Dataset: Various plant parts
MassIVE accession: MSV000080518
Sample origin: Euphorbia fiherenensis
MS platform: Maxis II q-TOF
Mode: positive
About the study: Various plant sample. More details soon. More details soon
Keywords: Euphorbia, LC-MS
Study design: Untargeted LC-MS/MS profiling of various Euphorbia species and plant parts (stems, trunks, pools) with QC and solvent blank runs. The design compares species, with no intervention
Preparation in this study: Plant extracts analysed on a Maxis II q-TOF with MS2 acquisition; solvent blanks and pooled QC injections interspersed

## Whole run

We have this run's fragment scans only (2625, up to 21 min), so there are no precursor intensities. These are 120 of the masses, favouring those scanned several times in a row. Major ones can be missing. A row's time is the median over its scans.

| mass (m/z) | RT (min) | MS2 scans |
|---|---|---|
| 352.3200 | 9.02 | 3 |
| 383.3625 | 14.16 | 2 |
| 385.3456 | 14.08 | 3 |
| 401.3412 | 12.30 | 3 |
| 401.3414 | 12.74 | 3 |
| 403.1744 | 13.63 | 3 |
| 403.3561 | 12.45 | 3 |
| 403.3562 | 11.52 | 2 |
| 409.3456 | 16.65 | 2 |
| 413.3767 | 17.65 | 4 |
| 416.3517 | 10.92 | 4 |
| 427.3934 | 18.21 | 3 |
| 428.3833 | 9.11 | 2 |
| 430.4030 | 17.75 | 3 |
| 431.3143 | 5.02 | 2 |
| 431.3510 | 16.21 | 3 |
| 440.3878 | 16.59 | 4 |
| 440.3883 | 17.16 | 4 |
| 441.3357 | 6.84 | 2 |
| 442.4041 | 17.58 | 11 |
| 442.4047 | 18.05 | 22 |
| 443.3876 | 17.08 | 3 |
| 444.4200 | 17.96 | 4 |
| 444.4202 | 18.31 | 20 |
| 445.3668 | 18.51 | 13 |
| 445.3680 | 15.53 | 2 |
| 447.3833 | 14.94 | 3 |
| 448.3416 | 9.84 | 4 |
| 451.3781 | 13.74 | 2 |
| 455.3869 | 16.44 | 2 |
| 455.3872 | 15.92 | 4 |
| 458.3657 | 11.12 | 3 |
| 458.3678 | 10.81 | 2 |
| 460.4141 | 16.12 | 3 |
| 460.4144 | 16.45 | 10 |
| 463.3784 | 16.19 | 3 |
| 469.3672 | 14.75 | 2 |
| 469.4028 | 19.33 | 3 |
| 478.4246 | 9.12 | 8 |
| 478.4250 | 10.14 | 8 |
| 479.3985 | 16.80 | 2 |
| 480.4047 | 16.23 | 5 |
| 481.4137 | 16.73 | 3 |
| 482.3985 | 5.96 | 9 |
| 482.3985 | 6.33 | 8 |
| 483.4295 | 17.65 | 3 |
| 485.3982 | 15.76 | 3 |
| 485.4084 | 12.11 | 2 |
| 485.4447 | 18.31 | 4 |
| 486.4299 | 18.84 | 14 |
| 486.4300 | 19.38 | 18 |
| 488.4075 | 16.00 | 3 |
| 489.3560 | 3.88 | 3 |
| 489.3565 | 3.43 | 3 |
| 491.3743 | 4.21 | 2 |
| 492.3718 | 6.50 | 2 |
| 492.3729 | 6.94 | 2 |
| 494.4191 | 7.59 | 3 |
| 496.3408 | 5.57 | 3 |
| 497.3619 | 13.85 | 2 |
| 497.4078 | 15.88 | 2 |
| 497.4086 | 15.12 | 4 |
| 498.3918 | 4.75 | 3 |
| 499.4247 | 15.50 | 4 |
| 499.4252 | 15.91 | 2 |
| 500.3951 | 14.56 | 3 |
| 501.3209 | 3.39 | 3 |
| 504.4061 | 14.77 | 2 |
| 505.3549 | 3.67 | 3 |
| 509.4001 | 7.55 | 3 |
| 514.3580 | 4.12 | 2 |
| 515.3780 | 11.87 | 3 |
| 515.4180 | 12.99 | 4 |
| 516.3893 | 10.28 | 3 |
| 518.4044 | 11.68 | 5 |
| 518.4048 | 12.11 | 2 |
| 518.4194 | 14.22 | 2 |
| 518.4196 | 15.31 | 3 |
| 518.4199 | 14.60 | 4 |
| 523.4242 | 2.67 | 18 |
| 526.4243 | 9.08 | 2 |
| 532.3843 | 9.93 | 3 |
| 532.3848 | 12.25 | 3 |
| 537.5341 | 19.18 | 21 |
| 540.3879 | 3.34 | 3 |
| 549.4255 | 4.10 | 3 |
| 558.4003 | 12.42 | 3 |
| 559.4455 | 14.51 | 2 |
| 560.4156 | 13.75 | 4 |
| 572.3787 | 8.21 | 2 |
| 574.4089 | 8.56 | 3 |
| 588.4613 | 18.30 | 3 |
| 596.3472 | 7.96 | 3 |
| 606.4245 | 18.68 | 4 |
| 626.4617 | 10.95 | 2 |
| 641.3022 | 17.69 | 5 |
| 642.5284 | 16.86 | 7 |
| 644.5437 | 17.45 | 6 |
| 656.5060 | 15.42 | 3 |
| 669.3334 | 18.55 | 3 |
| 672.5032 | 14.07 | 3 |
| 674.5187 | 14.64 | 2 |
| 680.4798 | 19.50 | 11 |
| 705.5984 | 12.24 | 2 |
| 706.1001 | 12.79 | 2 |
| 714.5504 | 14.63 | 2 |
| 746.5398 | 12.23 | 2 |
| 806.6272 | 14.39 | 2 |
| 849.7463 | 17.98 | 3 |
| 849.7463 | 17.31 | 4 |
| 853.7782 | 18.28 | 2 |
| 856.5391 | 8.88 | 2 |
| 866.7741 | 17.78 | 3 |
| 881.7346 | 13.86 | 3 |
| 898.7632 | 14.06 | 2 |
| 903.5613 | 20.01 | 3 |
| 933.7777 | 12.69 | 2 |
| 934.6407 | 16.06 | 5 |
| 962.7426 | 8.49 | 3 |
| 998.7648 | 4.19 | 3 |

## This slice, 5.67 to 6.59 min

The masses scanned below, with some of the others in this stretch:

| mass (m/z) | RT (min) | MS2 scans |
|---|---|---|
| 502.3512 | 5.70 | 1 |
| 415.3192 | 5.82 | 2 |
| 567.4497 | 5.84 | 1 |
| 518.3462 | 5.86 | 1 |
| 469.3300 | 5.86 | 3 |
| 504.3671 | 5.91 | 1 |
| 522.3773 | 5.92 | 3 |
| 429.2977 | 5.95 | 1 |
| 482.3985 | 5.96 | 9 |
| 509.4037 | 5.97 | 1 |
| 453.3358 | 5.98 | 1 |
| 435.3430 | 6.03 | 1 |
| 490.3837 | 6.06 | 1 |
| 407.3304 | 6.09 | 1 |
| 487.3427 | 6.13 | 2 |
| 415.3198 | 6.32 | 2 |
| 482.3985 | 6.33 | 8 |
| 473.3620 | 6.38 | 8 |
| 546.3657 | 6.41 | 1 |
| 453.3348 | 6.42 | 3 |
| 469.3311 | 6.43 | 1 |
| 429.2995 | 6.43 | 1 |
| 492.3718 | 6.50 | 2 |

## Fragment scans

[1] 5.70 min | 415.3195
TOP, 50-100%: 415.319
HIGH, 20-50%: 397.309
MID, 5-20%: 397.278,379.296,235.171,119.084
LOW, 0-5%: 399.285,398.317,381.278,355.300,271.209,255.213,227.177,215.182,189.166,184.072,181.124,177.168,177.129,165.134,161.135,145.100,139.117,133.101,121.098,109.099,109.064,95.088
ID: Ion formula C27H43O3+; adduct and structure open.
Peaks: 109.064 C7H9O+; 109.099 C8H13+; 119.084 C9H11+; 133.101 C10H13+; 145.100 C11H13+; 177.129 C12H17O+; 227.177 C17H23+ (loss of C10H20O3); 235.171 C15H23O2+ (loss of C12H20O); 355.300 C25H39O+ (loss of C2H4O2); 379.296 C27H39O+ (loss of 2 H2O); 381.278 C26H37O2+; 397.309 C27H41O2+ (loss of H2O); 399.285 C26H39O3+ (loss of CH4); 415.319 C27H43O3+ precursor

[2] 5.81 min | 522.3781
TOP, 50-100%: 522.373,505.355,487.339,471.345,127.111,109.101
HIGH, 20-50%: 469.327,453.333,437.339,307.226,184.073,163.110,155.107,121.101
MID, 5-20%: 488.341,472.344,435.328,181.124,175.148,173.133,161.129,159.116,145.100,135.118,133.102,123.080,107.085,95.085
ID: C30H52NO6+; most likely C30H48O6 as [M+NH4]+. No structure assigned. This scan alone may not settle the call.
Peaks: 95.085 C7H11+; 107.085 C8H11+; 109.101 C8H13+; 123.080 C8H11O+; 127.111 C8H15O+; 133.102 C10H13+; 145.100 C11H13+; 155.107 C9H15O2+; 159.116 C12H15+; 163.110 C11H15O+; 173.133 C13H17+; 175.148 C13H19+; 181.124 C11H17O2+; 307.226 C19H31O3+; 469.327 C30H45O4+ (loss of 2 H2O + NH3); 472.344 C29H46NO4+; 487.339 C30H47O5+ (loss of H2O + NH3); 505.355 C30H49O6+ (loss of NH3); 522.373 C30H52NO6+ precursor

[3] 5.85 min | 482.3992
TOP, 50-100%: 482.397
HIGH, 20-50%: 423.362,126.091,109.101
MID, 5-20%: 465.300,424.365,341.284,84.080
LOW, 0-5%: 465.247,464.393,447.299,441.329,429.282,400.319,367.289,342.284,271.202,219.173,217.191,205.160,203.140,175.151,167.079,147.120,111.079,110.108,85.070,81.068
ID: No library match. Candidate ion formulas, none certain: C32H52NO2+, score 0.70. The first would be C32H51NO2 as [M+H]+. Under C32H52NO2+: peaks explained: 464.393 C32H50NO+, 423.362 C30H47O+, 400.319 C26H42NO2+, 341.284 C24H37O+, 219.173 C15H23O+, 205.160 C14H21O+, 126.091 C7H12NO+, 109.101 C8H13+, 84.080 C5H10N+, 81.068 C6H9+.

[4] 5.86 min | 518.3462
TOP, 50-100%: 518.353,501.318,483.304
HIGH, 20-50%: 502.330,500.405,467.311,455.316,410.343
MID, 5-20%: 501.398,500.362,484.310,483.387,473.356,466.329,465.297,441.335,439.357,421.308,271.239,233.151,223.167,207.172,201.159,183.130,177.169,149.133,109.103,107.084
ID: Ion formula probably C30H48NO6+.
Peaks: 107.084 C8H11+; 109.103 C8H13+; 207.172 C14H23O+; 223.167 C14H23O2+; 233.151 C15H21O2+; 271.239 C20H31+; 410.343 C28H44NO+ (loss of C2H4O5); 421.308 C29H41O2+; 441.335 C29H45O3+ (loss of CH3NO3); 455.316 C29H43O4+ (loss of CH5NO2); 465.297 C30H41O4+ (loss of 2 H2O + NH3); 483.304 C30H43O5+ (loss of H2O + NH3); 501.318 C30H45O6+ (loss of NH3)

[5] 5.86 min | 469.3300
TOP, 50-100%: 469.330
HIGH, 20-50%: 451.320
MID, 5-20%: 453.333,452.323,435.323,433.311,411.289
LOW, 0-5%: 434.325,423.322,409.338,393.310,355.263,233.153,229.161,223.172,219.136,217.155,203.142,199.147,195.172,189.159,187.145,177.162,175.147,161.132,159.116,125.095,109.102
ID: Ion formula C30H45O4+; adduct and structure open.
Peaks: 109.102 C8H13+; 125.095 C8H13O+; 159.116 C12H15+; 175.147 C13H19+; 195.172 C13H23O+; 199.147 C15H19+; 203.142 C14H19O+; 219.136 C14H19O2+; 233.153 C15H21O2+; 355.263 C24H35O2+ (loss of C6H10O2); 411.289 C27H39O3+ (loss of C3H6O); 423.322 C29H43O2+ (loss of CH2O2); 433.311 C30H41O2+ (loss of 2 H2O); 451.320 C30H43O3+ (loss of H2O); 469.330 C30H45O4+ precursor

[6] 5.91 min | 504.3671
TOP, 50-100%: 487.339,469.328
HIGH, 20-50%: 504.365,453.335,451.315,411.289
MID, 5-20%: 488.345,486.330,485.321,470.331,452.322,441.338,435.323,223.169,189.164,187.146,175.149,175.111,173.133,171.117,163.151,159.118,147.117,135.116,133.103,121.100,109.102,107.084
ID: C30H50NO5+; most likely C30H46O5 as [M+NH4]+. No structure assigned.
Peaks: 107.084 C8H11+; 109.102 C8H13+; 147.117 C11H15+; 159.118 C12H15+; 171.117 C13H15+; 173.133 C13H17+; 175.111 C12H15O+; 175.149 C13H19+; 187.146 C14H19+; 223.169 C14H23O2+; 411.289 C27H39O3+; 441.338 C29H45O3+ (loss of CH5NO2); 451.315 C30H43O3+ (loss of 2 H2O + NH3); 469.328 C30H45O4+ (loss of H2O + NH3); 487.339 C30H47O5+ (loss of NH3); 504.365 C30H50NO5+ precursor

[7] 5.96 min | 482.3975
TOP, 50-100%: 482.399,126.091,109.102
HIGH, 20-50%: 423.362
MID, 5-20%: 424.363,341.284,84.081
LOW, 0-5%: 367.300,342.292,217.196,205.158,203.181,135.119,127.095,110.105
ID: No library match. Candidate ion formulas, none certain: C32H52NO2+, score 0.67. The first would be C32H51NO2 as [M+H]+. Under C32H52NO2+: assigned product ions: 423.362 C30H47O+, 367.300 C26H39O+, 341.284 C24H37O+, 217.196 C16H25+, 205.158 C14H21O+, 126.091 C7H12NO+, 109.102 C8H13+, 84.081 C5H10N+.

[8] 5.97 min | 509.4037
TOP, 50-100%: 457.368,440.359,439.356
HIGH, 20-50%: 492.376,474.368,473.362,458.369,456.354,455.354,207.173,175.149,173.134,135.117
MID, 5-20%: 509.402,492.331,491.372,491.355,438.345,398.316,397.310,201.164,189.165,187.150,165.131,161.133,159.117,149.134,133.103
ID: C30H54NO5+; most likely C30H50O5 as [M+NH4]+. No structure assigned. The selected precursor is its M+1 isotope peak.

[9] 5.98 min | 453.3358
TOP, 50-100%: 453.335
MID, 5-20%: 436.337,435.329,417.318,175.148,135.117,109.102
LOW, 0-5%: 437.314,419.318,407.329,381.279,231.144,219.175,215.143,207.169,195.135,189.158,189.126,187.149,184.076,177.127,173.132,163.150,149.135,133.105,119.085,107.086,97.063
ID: Ion formula C30H45O3+; adduct and structure open.
Peaks: 107.086 C8H11+; 109.102 C8H13+; 119.085 C9H11+; 173.132 C13H17+; 175.148 C13H19+; 177.127 C12H17O+; 187.149 C14H19+; 189.126 C13H17O+; 215.143 C15H19O+; 219.175 C15H23O+; 381.279 C26H37O2+ (loss of C4H8O); 407.329 C29H43O+ (loss of CH2O2); 417.318 C30H41O+ (loss of 2 H2O); 435.329 C30H43O2+ (loss of H2O); 453.335 C30H45O3+ precursor

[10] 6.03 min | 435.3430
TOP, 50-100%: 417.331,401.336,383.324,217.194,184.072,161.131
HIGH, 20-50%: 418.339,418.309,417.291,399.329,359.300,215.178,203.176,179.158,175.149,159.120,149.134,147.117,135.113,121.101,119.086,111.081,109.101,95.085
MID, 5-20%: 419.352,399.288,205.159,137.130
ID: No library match. Candidate ion formulas, none certain: C22H47N2O6+, score 0.18. Neutral losses: H2O to 417.331.

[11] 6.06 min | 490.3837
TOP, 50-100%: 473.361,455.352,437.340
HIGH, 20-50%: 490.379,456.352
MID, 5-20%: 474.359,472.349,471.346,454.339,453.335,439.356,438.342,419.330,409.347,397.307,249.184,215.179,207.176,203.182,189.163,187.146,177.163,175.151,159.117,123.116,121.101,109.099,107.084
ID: C30H52NO4+; most likely C30H48O4 as [M+NH4]+. No structure assigned.
Peaks: 107.084 C8H11+; 109.099 C8H13+; 159.117 C12H15+; 187.146 C14H19+; 207.176 C14H23O+; 215.179 C16H23+; 249.184 C16H25O2+; 397.307 C27H41O2+; 409.347 C29H45O+; 419.330 C30H43O+; 437.340 C30H45O2+ (loss of 2 H2O + NH3); 455.352 C30H47O3+ (loss of H2O + NH3); 473.361 C30H49O4+ (loss of NH3); 474.359 C29H48NO4+ (loss of CH4)

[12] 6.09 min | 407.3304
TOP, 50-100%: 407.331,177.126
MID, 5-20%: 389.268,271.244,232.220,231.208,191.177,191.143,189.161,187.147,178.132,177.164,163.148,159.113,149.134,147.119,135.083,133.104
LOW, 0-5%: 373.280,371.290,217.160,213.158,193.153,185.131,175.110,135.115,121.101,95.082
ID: Ion formula probably C29H43O+.
Peaks: 175.110 C12H15O+; 177.126 C12H17O+; 185.131 C14H17+; 187.147 C14H19+; 191.143 C13H19O+; 217.160 C15H21O+ (loss of C14H22); 231.208 C17H27+ (loss of C12H16O); 271.244 C20H31+ (loss of C9H12O); 407.331 C29H43O+ precursor

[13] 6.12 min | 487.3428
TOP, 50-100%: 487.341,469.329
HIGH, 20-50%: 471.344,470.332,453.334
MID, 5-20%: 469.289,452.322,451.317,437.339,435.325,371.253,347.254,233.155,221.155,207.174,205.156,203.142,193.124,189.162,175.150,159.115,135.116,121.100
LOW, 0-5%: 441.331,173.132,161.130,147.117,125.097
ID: Ion formula C30H47O5+; adduct and structure open.
Peaks: 125.097 C8H13O+; 147.117 C11H15+; 159.115 C12H15+; 173.132 C13H17+; 175.150 C13H19+; 193.124 C12H17O2+; 203.142 C14H19O+; 205.156 C14H21O+; 207.174 C14H23O+; 221.155 C14H21O2+; 233.155 C15H21O2+; 347.254 C22H35O3+ (loss of C8H12O2); 441.331 C29H45O3+ (loss of CH2O2); 451.317 C30H43O3+ (loss of 2 H2O); 469.329 C30H45O4+ (loss of H2O); 487.341 C30H47O5+ precursor

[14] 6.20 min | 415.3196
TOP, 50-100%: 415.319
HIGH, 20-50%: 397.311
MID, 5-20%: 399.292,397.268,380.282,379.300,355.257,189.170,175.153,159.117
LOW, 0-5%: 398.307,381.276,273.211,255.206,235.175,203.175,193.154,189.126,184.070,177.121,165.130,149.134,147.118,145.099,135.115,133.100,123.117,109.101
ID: Ion formula C27H43O3+; adduct and structure open. Class: Steroids and steroid derivatives.
Peaks: 109.101 C8H13+; 133.100 C10H13+; 147.118 C11H15+; 159.117 C12H15+; 189.126 C13H17O+; 379.300 C27H39O+ (loss of 2 H2O); 381.276 C26H37O2+; 397.311 C27H41O2+ (loss of H2O); 399.292 C26H39O3+ (loss of CH4); 415.319 C27H43O3+ precursor

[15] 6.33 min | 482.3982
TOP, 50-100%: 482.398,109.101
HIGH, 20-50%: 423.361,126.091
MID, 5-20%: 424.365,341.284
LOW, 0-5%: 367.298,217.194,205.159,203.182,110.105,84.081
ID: Ion formula probably C32H52NO2+. This ion alone may not settle the call.
Peaks: 84.081 C5H10N+; 109.101 C8H13+; 126.091 C7H12NO+; 205.159 C14H21O+; 341.284 C24H37O+ (loss of C8H15NO); 367.298 C26H39O+ (loss of C6H13NO); 423.361 C30H47O+ (loss of C2H5NO); 482.398 C32H52NO2+ precursor

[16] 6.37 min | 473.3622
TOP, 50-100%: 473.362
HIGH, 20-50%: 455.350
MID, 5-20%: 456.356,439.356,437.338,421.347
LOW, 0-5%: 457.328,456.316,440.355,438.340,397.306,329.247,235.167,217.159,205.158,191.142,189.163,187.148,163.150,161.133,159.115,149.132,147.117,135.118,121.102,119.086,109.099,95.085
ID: Ion formula C30H49O4+; adduct and structure open. Class: Prenol lipids.
Peaks: 95.085 C7H11+; 109.099 C8H13+; 119.086 C9H11+; 147.117 C11H15+; 159.115 C12H15+; 187.148 C14H19+; 191.142 C13H19O+; 205.158 C14H21O+; 217.159 C15H21O+; 235.167 C15H23O2+; 329.247 C22H33O2+ (loss of C8H16O2); 397.306 C27H41O2+ (loss of C3H8O2); 437.338 C30H45O2+ (loss of 2 H2O); 455.350 C30H47O3+ (loss of H2O); 457.328 C29H45O4+ (loss of CH4); 473.362 C30H49O4+ precursor

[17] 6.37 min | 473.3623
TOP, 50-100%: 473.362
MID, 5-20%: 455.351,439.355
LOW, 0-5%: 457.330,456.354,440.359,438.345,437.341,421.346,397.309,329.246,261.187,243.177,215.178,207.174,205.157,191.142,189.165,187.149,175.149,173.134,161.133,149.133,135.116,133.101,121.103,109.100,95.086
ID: Ion formula C30H49O4+; adduct and structure open. Class: Prenol lipids.
Peaks: 95.086 C7H11+; 109.100 C8H13+; 133.101 C10H13+; 173.134 C13H17+; 175.149 C13H19+; 187.149 C14H19+; 191.142 C13H19O+; 205.157 C14H21O+; 207.174 C14H23O+; 215.178 C16H23+; 261.187 C17H25O2+; 329.246 C22H33O2+ (loss of C8H16O2); 397.309 C27H41O2+ (loss of C3H8O2); 437.341 C30H45O2+ (loss of 2 H2O); 455.351 C30H47O3+ (loss of H2O); 457.330 C29H45O4+ (loss of CH4); 473.362 C30H49O4+ precursor

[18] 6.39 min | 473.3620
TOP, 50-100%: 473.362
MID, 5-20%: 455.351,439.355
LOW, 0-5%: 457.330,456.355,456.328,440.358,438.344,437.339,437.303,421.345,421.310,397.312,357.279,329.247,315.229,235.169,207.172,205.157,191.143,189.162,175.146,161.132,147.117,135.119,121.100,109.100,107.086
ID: Ion formula C30H49O4+; adduct and structure open. Class: Prenol lipids.
Peaks: 107.086 C8H11+; 109.100 C8H13+; 147.117 C11H15+; 175.146 C13H19+; 191.143 C13H19O+; 205.157 C14H21O+; 207.172 C14H23O+; 235.169 C15H23O2+; 315.229 C21H31O2+ (loss of C9H18O2); 329.247 C22H33O2+ (loss of C8H16O2); 357.279 C24H37O2+ (loss of C6H12O2); 397.312 C27H41O2+ (loss of C3H8O2); 421.310 C29H41O2+; 437.339 C30H45O2+ (loss of 2 H2O); 455.351 C30H47O3+ (loss of H2O); 457.330 C29H45O4+ (loss of CH4); 473.362 C30H49O4+ precursor

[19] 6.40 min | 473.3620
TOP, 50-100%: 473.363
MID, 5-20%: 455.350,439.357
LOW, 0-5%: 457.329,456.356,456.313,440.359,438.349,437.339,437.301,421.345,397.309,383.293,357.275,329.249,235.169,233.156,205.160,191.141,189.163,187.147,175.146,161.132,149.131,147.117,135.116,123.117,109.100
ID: Ion formula C30H49O4+; adduct and structure open. Class: Prenol lipids.
Peaks: 109.100 C8H13+; 147.117 C11H15+; 175.146 C13H19+; 187.147 C14H19+; 191.141 C13H19O+; 205.160 C14H21O+; 235.169 C15H23O2+; 329.249 C22H33O2+ (loss of C8H16O2); 357.275 C24H37O2+ (loss of C6H12O2); 383.293 C26H39O2+ (loss of C4H10O2); 397.309 C27H41O2+ (loss of C3H8O2); 437.339 C30H45O2+ (loss of 2 H2O); 455.350 C30H47O3+ (loss of H2O); 457.329 C29H45O4+ (loss of CH4); 473.363 C30H49O4+ precursor

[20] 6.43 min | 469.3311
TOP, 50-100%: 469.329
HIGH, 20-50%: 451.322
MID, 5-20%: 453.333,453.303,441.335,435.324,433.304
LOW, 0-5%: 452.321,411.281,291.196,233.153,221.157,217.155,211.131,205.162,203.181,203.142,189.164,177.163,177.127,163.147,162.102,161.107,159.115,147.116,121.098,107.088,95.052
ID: Ion formula C30H45O4+; adduct and structure open.
Peaks: 147.116 C11H15+; 177.127 C12H17O+; 203.142 C14H19O+; 211.131 C12H19O3+; 233.153 C15H21O2+; 291.196 C18H27O3+ (loss of C12H18O); 433.304 C30H41O2+ (loss of 2 H2O); 441.335 C29H45O3+ (loss of CO); 451.322 C30H43O3+ (loss of H2O); 453.303 C29H41O4+ (loss of CH4); 469.329 C30H45O4+ precursor

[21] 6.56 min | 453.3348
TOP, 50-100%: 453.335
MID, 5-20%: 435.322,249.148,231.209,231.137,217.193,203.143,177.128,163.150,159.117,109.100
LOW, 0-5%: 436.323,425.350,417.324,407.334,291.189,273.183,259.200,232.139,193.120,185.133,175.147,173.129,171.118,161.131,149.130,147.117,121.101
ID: Ion formula C30H45O3+; adduct and structure open.
Peaks: 109.100 C8H13+; 147.117 C11H15+; 159.117 C12H15+; 171.118 C13H15+; 175.147 C13H19+; 177.128 C12H17O+; 185.133 C14H17+; 193.120 C12H17O2+; 203.143 C14H19O+; 217.193 C16H25+; 231.137 C15H19O2+; 231.209 C17H27+; 249.148 C15H21O3+; 273.183 C18H25O2+ (loss of C12H20O); 407.334 C29H43O+ (loss of CH2O2); 435.322 C30H43O2+ (loss of H2O); 453.335 C30H45O3+ precursor

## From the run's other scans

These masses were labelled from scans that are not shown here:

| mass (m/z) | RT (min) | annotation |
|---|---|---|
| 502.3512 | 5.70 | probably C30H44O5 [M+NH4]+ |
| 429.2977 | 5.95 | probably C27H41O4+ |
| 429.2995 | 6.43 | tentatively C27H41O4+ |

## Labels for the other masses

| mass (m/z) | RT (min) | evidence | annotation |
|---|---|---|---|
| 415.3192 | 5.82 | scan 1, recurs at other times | C27H43O3+ (perhaps background, or a peak's tail) |
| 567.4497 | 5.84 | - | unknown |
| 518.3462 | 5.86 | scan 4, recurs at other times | tentatively C30H48NO6+ (perhaps background, or a peak's tail) |
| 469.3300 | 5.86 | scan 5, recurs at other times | C30H45O4+ (perhaps background, or a peak's tail) |
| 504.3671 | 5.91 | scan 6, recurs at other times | probably C30H46O5 [M+NH4]+ (perhaps background, or a peak's tail) |
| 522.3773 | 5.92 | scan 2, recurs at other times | probably C30H48O6 [M+NH4]+ (perhaps background, or a peak's tail) |
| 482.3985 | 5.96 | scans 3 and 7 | unknown |
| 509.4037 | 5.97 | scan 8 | perhaps an isotope peak of C30H54NO5+ |
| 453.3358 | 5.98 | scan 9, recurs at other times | C30H45O3+ (perhaps background, or a peak's tail) |
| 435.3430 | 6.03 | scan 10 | unknown |
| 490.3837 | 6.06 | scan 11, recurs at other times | probably C30H48O4 [M+NH4]+ (perhaps background, or a peak's tail) |
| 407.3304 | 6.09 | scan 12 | tentatively C29H43O+ |
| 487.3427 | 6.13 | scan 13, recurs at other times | C30H47O5+ (perhaps background, or a peak's tail) |
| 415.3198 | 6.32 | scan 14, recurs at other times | C27H43O3+ (perhaps background, or a peak's tail) |
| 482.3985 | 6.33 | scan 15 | tentatively C32H52NO2+ |
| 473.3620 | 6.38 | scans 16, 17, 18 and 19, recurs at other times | C30H49O4+ (perhaps background, or a peak's tail) |
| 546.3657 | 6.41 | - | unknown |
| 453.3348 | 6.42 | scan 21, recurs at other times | C30H45O3+ (perhaps background, or a peak's tail) |
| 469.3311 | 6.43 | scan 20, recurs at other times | C30H45O4+ (perhaps background, or a peak's tail) |
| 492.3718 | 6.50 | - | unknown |